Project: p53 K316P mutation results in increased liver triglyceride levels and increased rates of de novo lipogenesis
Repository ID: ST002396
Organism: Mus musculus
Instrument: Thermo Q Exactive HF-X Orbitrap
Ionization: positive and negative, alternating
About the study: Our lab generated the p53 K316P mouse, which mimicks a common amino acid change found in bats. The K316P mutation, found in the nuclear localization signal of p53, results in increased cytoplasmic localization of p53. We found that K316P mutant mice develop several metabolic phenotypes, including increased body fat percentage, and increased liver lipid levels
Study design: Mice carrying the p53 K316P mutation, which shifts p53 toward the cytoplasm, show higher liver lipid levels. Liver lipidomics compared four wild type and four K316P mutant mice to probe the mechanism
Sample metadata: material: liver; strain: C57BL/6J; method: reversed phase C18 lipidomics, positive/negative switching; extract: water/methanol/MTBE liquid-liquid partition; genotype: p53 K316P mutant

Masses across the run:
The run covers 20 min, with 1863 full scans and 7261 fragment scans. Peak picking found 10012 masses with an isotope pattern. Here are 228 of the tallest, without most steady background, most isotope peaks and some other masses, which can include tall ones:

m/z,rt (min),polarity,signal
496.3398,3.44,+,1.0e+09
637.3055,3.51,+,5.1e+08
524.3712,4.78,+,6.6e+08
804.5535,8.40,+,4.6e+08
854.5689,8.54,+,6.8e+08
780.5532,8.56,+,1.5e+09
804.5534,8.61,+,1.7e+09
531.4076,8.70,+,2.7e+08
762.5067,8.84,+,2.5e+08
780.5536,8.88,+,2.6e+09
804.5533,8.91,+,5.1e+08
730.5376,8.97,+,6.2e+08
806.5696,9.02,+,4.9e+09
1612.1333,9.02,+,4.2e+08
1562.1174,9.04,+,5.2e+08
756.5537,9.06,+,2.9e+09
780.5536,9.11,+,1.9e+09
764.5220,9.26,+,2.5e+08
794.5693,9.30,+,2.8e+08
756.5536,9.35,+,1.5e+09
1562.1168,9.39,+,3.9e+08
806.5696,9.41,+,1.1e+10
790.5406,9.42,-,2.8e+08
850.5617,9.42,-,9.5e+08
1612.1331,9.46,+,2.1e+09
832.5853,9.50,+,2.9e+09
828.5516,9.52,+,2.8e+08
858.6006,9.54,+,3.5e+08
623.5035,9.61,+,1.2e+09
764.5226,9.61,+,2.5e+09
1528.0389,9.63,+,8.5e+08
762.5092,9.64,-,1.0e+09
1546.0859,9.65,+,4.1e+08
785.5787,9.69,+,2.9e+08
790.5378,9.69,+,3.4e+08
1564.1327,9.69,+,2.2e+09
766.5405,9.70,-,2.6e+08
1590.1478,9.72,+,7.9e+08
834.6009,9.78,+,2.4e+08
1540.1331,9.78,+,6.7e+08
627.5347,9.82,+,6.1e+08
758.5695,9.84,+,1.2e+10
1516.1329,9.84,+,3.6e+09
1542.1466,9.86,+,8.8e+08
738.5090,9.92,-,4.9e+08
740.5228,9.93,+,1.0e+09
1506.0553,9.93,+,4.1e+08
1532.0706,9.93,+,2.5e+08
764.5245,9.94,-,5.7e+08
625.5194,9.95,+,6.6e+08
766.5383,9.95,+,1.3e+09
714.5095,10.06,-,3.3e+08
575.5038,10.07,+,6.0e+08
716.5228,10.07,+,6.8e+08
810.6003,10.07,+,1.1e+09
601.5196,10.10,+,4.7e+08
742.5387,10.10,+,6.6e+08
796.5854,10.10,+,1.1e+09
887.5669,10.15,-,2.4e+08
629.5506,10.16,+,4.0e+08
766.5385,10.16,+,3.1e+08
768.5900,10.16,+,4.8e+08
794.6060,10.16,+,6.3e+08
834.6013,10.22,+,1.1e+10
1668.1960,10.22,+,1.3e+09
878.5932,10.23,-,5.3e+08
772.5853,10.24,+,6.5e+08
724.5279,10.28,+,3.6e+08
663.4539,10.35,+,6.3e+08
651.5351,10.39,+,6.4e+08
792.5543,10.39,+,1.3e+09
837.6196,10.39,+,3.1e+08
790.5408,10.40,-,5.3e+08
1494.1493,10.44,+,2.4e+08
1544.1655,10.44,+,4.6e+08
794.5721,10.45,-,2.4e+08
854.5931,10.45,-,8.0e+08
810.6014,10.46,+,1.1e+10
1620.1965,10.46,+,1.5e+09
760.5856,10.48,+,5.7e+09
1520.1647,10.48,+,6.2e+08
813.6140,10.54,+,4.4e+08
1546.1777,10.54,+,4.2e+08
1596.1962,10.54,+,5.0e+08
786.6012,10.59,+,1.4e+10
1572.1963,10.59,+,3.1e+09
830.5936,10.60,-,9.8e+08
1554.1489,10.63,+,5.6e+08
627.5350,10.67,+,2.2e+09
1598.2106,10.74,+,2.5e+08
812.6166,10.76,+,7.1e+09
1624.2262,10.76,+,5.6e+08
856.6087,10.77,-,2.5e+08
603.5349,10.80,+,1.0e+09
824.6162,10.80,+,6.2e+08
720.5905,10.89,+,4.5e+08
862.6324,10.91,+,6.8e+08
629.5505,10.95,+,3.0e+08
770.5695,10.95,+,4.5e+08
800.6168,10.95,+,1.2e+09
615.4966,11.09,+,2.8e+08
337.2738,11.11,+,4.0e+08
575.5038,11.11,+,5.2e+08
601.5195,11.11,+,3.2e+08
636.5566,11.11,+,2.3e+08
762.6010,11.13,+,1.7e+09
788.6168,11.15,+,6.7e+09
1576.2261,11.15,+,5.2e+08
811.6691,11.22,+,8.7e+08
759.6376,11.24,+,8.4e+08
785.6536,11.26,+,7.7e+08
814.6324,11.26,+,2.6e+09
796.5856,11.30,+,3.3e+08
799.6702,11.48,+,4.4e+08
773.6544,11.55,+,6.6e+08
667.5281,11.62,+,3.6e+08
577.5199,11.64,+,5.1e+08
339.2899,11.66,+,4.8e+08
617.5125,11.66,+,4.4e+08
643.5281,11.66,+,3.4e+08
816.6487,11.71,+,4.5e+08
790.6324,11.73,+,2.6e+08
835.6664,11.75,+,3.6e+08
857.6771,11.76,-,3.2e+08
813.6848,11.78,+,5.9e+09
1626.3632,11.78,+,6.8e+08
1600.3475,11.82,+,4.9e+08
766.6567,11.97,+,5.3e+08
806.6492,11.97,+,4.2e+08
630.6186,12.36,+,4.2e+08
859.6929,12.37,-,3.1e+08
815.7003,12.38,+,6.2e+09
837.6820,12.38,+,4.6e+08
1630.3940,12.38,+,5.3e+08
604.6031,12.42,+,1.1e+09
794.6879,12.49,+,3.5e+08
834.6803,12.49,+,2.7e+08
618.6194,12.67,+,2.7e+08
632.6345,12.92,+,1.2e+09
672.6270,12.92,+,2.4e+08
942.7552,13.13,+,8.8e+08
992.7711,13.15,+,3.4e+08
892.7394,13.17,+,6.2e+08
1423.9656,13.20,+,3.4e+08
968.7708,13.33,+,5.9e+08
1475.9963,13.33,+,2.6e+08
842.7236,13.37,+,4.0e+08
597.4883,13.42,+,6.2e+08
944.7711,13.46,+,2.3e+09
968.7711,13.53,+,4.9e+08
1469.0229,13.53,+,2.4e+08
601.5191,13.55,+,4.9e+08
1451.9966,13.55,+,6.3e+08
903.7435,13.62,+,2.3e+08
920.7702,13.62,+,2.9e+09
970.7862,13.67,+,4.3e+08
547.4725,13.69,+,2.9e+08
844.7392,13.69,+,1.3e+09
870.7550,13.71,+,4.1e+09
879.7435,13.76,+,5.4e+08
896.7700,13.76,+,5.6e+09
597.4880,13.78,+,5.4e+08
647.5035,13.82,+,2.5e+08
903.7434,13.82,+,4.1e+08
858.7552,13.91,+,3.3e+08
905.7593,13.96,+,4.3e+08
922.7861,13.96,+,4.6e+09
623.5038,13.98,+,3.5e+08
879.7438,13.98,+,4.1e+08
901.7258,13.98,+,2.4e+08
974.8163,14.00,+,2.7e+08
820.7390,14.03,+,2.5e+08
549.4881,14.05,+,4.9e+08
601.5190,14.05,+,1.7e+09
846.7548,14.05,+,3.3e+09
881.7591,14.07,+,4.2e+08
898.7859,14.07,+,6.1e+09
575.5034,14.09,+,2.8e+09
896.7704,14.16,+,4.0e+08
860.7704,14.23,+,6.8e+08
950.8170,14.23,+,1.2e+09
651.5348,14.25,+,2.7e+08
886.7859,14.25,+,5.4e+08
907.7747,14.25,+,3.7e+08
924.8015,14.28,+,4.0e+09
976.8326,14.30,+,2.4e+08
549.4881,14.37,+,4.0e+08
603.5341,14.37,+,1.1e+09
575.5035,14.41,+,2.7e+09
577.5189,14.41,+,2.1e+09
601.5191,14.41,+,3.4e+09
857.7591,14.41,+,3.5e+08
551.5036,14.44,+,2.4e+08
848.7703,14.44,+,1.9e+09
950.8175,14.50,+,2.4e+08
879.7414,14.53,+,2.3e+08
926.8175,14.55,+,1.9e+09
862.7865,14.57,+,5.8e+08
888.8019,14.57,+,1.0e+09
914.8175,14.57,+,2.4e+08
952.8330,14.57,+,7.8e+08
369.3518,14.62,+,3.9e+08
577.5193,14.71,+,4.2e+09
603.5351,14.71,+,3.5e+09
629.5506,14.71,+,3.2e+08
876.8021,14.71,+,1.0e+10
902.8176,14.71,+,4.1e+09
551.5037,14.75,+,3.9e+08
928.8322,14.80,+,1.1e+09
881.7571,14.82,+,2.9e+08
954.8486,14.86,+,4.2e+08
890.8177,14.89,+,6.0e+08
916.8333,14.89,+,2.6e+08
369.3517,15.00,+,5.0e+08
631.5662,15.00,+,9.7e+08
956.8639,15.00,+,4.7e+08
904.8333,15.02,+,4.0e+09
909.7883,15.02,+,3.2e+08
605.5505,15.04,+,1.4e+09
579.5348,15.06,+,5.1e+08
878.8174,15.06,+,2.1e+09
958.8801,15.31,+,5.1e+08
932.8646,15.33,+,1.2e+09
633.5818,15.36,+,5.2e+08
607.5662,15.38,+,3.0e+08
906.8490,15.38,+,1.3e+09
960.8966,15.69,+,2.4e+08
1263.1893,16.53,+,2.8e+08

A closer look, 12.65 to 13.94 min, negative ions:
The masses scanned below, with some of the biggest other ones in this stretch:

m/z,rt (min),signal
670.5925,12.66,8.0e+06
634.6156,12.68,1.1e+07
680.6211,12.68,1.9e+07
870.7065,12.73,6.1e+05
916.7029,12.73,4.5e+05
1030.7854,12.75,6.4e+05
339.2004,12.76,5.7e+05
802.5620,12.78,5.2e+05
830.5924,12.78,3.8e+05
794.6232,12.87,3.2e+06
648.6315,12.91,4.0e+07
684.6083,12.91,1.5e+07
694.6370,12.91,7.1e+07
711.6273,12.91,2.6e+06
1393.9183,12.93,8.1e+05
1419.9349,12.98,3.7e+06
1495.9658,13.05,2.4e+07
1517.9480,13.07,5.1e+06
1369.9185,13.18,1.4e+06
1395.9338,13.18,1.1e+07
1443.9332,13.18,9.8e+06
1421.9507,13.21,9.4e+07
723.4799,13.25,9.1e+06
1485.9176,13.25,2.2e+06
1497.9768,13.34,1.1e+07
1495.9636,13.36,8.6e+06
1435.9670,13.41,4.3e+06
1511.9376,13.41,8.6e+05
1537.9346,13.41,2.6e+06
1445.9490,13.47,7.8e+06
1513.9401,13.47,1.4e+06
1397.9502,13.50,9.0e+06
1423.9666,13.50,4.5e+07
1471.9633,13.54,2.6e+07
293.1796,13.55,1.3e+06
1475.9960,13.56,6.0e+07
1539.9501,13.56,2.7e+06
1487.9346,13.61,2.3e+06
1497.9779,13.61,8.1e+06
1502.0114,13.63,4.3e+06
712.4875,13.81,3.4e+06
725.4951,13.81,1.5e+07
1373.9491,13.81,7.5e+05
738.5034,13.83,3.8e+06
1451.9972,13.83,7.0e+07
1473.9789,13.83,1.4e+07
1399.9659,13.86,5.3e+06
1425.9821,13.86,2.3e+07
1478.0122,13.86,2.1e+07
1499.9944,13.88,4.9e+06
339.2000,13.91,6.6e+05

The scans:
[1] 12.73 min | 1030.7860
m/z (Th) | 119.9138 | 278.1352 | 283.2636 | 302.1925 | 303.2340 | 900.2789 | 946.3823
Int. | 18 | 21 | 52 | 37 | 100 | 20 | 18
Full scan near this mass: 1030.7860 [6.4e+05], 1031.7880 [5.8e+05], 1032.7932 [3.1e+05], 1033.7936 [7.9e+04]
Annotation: Tentative composition C61H109NO9P-.
Chance of each structure for C61H110NO9P [M-H]-:
CCC=CCC=CCC=CCC=CCCCCCCC(=O)OC(COC(=O)CCCCCCCCCCCCCCCCC)COP(=O)(O)OCCNC(=O)CCCCCCCCCC=CCCCCCC 0.10
CCC=CCC=CCC=CCC=CCCCCCCC(=O)OC(COC(=O)CCCCCCCCCCCCCCCCC)COP(=O)(O)OCCNC(=O)CCCCCCCC=CCCCCCCCC 0.04
CCCCCC=CCC=CCC=CCC=CCCCC(=O)OC(COC(=O)CCCCCCCCCCCCCCCCC)COP(=O)(O)OCCNC(=O)CCCCCCCC=CCCCCCCCC 0.03
something else 0.83
Annotated peaks:
m/z 303.2340 C20H31O2-
m/z 302.1925 C22H24N-

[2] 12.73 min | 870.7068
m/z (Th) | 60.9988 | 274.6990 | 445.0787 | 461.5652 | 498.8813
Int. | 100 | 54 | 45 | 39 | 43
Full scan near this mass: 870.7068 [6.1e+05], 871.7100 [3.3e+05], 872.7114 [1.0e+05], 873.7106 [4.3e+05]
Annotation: Tentative composition C50H96NO10-. This scan alone may not settle the call. Much of the strong signal is not assigned to this ion.

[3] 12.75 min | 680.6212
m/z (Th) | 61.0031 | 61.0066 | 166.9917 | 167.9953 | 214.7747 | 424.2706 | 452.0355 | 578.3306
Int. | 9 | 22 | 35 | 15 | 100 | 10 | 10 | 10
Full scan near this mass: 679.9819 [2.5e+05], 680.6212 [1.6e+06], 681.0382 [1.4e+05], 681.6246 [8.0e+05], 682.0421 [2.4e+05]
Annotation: Tentative composition C42H82NO5-. This scan alone may not settle the call. Much of the strong signal is not assigned to this ion.

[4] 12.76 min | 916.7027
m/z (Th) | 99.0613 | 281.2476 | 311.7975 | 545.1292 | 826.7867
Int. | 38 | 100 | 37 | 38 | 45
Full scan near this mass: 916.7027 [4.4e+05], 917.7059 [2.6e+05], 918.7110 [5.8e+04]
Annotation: Ion formula C51H99NO10P-; adduct and structure open. Much of the strong signal is not assigned to this ion.

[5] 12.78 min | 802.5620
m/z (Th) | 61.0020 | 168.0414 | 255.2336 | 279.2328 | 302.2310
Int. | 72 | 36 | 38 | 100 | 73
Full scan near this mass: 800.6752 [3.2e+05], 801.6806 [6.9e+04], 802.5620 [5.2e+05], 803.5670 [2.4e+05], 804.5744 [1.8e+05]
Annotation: Tentatively the lipid PC 34:2 (C42H80NO8P, [M+HCOO]-).

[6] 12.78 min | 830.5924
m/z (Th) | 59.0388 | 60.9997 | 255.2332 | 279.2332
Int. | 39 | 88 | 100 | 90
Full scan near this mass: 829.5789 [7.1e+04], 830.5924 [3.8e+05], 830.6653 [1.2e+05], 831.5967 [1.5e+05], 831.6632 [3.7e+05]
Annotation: Likely the lipid PC 36:2 (C44H84NO8P, [M+HCOO]-).
Annotated peaks:
m/z 279.2332 C18H31O2-
m/z 255.2332 C16H31O2-

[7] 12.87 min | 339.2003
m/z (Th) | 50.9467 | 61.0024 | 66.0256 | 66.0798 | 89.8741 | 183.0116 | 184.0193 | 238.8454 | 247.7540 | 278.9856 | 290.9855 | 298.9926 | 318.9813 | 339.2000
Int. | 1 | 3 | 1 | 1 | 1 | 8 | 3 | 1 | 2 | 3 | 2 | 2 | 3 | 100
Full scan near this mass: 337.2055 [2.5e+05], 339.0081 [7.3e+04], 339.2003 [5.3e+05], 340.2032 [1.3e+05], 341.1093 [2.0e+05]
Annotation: C19H31O3S-; most likely C19H32O3S as [M-H]-. No structure assigned.

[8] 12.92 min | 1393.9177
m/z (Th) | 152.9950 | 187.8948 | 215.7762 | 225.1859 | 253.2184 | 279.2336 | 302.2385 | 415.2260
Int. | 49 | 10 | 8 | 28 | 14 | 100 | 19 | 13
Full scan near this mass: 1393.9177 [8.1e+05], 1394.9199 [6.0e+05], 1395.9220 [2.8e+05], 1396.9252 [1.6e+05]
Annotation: Tentatively the lipid CL 68:7 (C77H136O17P2, [M-H]-). This scan alone may not settle the call.
Annotated peaks:
m/z 415.2260 C21H36O6P-
m/z 279.2336 C18H31O2-
m/z 253.2184 C16H29O2-
m/z 225.1859 C14H25O2-

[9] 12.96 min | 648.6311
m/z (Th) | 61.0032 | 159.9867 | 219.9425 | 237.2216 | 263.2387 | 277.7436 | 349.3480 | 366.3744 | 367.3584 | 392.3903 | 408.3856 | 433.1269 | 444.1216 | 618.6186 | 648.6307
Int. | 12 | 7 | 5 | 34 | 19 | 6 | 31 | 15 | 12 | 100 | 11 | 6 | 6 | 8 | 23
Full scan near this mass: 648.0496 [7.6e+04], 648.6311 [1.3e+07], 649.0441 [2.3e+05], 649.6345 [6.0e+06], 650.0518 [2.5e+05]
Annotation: Tentatively the lipid Cer 42:1;O2 (C42H83NO3, [M-H]-).
Annotated peaks:
m/z 648.6307 precursor
m/z 408.3856 C26H50NO2-
m/z 392.3903 C26H50NO-
m/z 367.3584 C24H47O2-
m/z 366.3744 C24H48NO-
m/z 349.3480 C24H45O-
m/z 263.2387 C18H31O-

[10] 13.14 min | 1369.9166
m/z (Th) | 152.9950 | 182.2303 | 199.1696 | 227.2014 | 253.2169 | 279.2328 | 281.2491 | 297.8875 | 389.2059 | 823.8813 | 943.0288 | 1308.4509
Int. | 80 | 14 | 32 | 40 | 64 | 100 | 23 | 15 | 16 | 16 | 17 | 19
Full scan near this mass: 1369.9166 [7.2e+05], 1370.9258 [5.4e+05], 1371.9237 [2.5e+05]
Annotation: C75H135O17P2-; most likely C75H136O17P2 as [M-H]-. No structure assigned.

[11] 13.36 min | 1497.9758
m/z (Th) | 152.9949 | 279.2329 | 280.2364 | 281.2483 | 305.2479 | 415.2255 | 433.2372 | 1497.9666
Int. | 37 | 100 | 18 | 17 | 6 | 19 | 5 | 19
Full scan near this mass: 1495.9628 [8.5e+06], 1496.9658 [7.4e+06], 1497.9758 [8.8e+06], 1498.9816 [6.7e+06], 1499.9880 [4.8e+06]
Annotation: Tentative composition C85H141O17P2-. What was isolated is the M+2 isotope of that ion.

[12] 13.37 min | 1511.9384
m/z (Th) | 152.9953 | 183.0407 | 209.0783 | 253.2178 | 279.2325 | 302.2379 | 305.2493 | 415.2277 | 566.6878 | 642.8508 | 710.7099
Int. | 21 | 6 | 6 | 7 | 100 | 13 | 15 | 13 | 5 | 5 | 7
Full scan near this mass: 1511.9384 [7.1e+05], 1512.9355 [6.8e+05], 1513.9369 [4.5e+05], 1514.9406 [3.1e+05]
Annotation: Tentative composition C79H140F3O19P2-. This ion alone may not settle the call.
Annotated peaks:
m/z 305.2493 C20H33O2-
m/z 279.2325 C16H30F3-
m/z 253.2178 C16H29O2-

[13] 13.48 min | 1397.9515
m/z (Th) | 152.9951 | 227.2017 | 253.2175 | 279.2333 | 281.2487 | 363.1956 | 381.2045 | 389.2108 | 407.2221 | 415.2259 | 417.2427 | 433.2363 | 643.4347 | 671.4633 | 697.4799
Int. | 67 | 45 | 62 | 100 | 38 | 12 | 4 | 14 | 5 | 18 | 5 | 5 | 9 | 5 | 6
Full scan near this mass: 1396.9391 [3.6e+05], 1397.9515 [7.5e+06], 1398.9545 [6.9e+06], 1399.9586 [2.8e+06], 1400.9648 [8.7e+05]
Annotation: Tentatively the lipid CL 68:5 (C77H140O17P2, [M-H]-).
Annotated peaks:
m/z 433.2363 C21H38O7P-
m/z 417.2427 C21H38O6P-
m/z 415.2259 C21H36O6P-
m/z 407.2221 C19H36O7P-
m/z 389.2108 C19H34O6P-
m/z 381.2045 C17H34O7P-
m/z 363.1956 C17H32O6P-
m/z 281.2487 C18H33O2-
m/z 279.2333 C18H31O2-
m/z 253.2175 C16H29O2-
m/z 227.2017 C14H27O2-

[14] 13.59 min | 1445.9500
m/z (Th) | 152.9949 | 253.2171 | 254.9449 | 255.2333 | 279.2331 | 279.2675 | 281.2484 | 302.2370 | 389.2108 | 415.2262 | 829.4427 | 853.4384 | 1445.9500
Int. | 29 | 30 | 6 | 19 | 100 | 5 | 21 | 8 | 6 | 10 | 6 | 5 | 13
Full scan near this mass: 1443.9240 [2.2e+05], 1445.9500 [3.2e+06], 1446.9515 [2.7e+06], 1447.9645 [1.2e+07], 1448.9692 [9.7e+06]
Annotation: Tentative composition C79H140NaO17P2-. This ion alone may not settle the call.
Annotated peaks:
m/z 1445.9500 precursor
m/z 279.2675 C17H36NaO-
m/z 279.2331 C18H31O2-
m/z 255.2333 C16H31O2-
m/z 254.9449 C3H6NaO8P2-
m/z 253.2171 C16H29O2-
m/z 152.9949 CH7NaO5P-

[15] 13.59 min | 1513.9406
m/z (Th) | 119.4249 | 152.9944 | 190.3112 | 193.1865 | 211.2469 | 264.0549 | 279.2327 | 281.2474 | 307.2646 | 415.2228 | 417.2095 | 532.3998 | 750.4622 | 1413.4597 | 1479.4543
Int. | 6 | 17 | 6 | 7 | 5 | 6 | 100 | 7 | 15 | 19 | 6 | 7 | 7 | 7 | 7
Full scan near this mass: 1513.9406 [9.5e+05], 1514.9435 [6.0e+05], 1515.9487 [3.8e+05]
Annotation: Tentatively the lipid CL 72:9 (C81H140O17P2, [M-H+HCOONa]-). This ion alone may not settle the call.
Annotated peaks:
m/z 307.2646 C20H35O2-
m/z 281.2474 C16H34NaO2-
m/z 152.9944 CH7NaO5P-

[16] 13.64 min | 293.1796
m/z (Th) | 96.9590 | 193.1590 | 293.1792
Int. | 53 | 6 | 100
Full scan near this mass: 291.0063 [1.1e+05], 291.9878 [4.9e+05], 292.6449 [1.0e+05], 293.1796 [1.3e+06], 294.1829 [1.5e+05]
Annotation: C14H29O4S-; most likely C14H30O4S as [M-H]-. No structure assigned.

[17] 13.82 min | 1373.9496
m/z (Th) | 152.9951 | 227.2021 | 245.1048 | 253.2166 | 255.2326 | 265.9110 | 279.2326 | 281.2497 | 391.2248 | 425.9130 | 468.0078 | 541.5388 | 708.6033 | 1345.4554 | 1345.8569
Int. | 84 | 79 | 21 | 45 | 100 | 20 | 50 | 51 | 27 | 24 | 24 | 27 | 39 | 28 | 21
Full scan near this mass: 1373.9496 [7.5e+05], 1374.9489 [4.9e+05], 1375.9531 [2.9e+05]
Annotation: Tentative composition C75H139O17P2-.

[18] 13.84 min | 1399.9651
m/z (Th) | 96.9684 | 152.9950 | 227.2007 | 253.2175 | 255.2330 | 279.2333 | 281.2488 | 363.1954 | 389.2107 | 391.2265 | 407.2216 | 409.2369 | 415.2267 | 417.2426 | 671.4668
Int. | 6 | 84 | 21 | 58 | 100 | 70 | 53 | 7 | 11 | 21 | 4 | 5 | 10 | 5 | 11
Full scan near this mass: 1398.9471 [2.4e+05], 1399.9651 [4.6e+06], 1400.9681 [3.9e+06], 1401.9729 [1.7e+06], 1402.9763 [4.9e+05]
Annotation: Tentatively the lipid CL 68:4 (C77H142O17P2, [M-H]-).
Annotated peaks:
m/z 417.2426 C21H38O6P-
m/z 415.2267 C21H36O6P-
m/z 409.2369 C19H38O7P-
m/z 407.2216 C19H36O7P-
m/z 391.2265 C19H36O6P-
m/z 389.2107 C19H34O6P-
m/z 363.1954 C17H32O6P-
m/z 281.2488 C18H33O2-
m/z 279.2333 C18H31O2-
m/z 255.2330 C16H31O2-
m/z 253.2175 C16H29O2-

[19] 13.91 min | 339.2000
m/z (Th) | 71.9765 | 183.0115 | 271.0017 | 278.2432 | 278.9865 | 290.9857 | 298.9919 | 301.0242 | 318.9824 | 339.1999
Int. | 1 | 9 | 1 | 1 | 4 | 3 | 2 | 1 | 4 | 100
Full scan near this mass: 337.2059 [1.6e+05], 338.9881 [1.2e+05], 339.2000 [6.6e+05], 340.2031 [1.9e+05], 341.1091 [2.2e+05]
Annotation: C19H31O3S-; most likely C19H32O3S as [M-H]-. No structure assigned.

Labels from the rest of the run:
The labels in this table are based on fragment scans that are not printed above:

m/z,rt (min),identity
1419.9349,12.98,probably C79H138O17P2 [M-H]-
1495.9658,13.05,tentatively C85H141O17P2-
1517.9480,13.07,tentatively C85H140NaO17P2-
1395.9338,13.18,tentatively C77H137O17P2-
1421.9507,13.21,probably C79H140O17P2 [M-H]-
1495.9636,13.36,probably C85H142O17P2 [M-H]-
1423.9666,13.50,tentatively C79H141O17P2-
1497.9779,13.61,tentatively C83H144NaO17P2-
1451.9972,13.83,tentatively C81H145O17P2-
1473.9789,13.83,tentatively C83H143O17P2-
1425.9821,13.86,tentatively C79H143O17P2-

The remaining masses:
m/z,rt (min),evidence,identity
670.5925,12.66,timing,probably [M+Cl]- of the molecule that gives 680.6211 (tentatively C41H81NO3)
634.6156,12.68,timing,probably [M-H]- of the molecule that gives 680.6211 (tentatively C41H81NO3)
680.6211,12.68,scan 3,"tentatively C42H82NO5- (the spectrum may be mixed), which with 634.6156 and 670.5925 fits [M+HCOO]- of C41H81NO3"
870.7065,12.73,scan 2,tentatively C50H96NO10- (the spectrum may be mixed)
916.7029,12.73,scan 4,probably C51H99NO10P- (the spectrum may be mixed)
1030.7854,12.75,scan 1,tentatively C61H109NO9P-
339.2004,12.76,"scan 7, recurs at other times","probably C19H32O3S [M-H]- (perhaps background, or a peak's tail)"
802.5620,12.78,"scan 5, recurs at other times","tentatively PC 34:2, C42H80NO8P [M+HCOO]- (perhaps background, or a peak's tail)"
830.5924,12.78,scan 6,"likely PC 36:2, C44H84NO8P [M+HCOO]-"
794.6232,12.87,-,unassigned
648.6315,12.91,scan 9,"tentatively Cer 42:1;O2, C42H83NO3 [M-H]-"
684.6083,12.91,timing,probably [M+Cl]- of the molecule that gives 648.6315 (tentatively Cer 42:1;O2)
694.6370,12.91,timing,probably [M+HCOO]- of the molecule that gives 648.6315 (tentatively Cer 42:1;O2)
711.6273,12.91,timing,probably [M+NO3]- of the molecule that gives 648.6315 (tentatively Cer 42:1;O2)
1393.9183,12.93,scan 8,"tentatively CL 68:7, C77H136O17P2 [M-H]-"
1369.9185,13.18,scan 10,probably C75H136O17P2 [M-H]-
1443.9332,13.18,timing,probably [M+Na-2H]- of the molecule that gives 1421.9507 (C79H140O17P2)
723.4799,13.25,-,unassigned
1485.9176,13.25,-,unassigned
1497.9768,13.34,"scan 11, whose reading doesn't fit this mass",unassigned
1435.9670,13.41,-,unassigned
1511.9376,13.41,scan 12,tentatively C79H140F3O19P2-
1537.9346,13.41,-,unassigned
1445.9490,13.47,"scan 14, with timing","tentatively C79H140NaO17P2-, though it may just be [M-H]- of the molecule that gives 1513.9401 (tentatively CL 72:9)"
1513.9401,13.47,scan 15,"tentatively CL 72:9, C81H140O17P2 [M-H+HCOONa]-"
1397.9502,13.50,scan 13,"tentatively CL 68:5, C77H140O17P2 [M-H]-"
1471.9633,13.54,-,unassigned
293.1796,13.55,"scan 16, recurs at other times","probably C14H30O4S [M-H]- (perhaps background, or a peak's tail)"
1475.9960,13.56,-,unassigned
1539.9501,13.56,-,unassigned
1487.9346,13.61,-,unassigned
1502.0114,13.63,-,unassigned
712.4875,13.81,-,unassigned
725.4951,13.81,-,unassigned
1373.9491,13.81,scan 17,tentatively C75H139O17P2-
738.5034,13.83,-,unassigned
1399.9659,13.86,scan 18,"tentatively CL 68:4, C77H142O17P2 [M-H]-"
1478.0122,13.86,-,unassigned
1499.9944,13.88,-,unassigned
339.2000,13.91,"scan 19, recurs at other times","probably C19H32O3S [M-H]- (perhaps background, or a peak's tail)"

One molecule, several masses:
- At 12.68 min, 3 masses probably come from one molecule, C41H81NO3: 680.6211 [M+HCOO]-, 634.6156 [M-H]- and 670.5925 [M+Cl]-.
- At 12.91 min, 4 masses probably come from one molecule, tentatively Cer 42:1;O2 (C42H83NO3): 648.6315 [M-H]-, 694.6370 [M+HCOO]-, 684.6083 [M+Cl]- and 711.6273 [M+NO3]-.
- At 13.21 min, 2 masses probably come from one molecule, C79H140O17P2: 1421.9507 [M-H]- and 1443.9332 [M+Na-2H]-.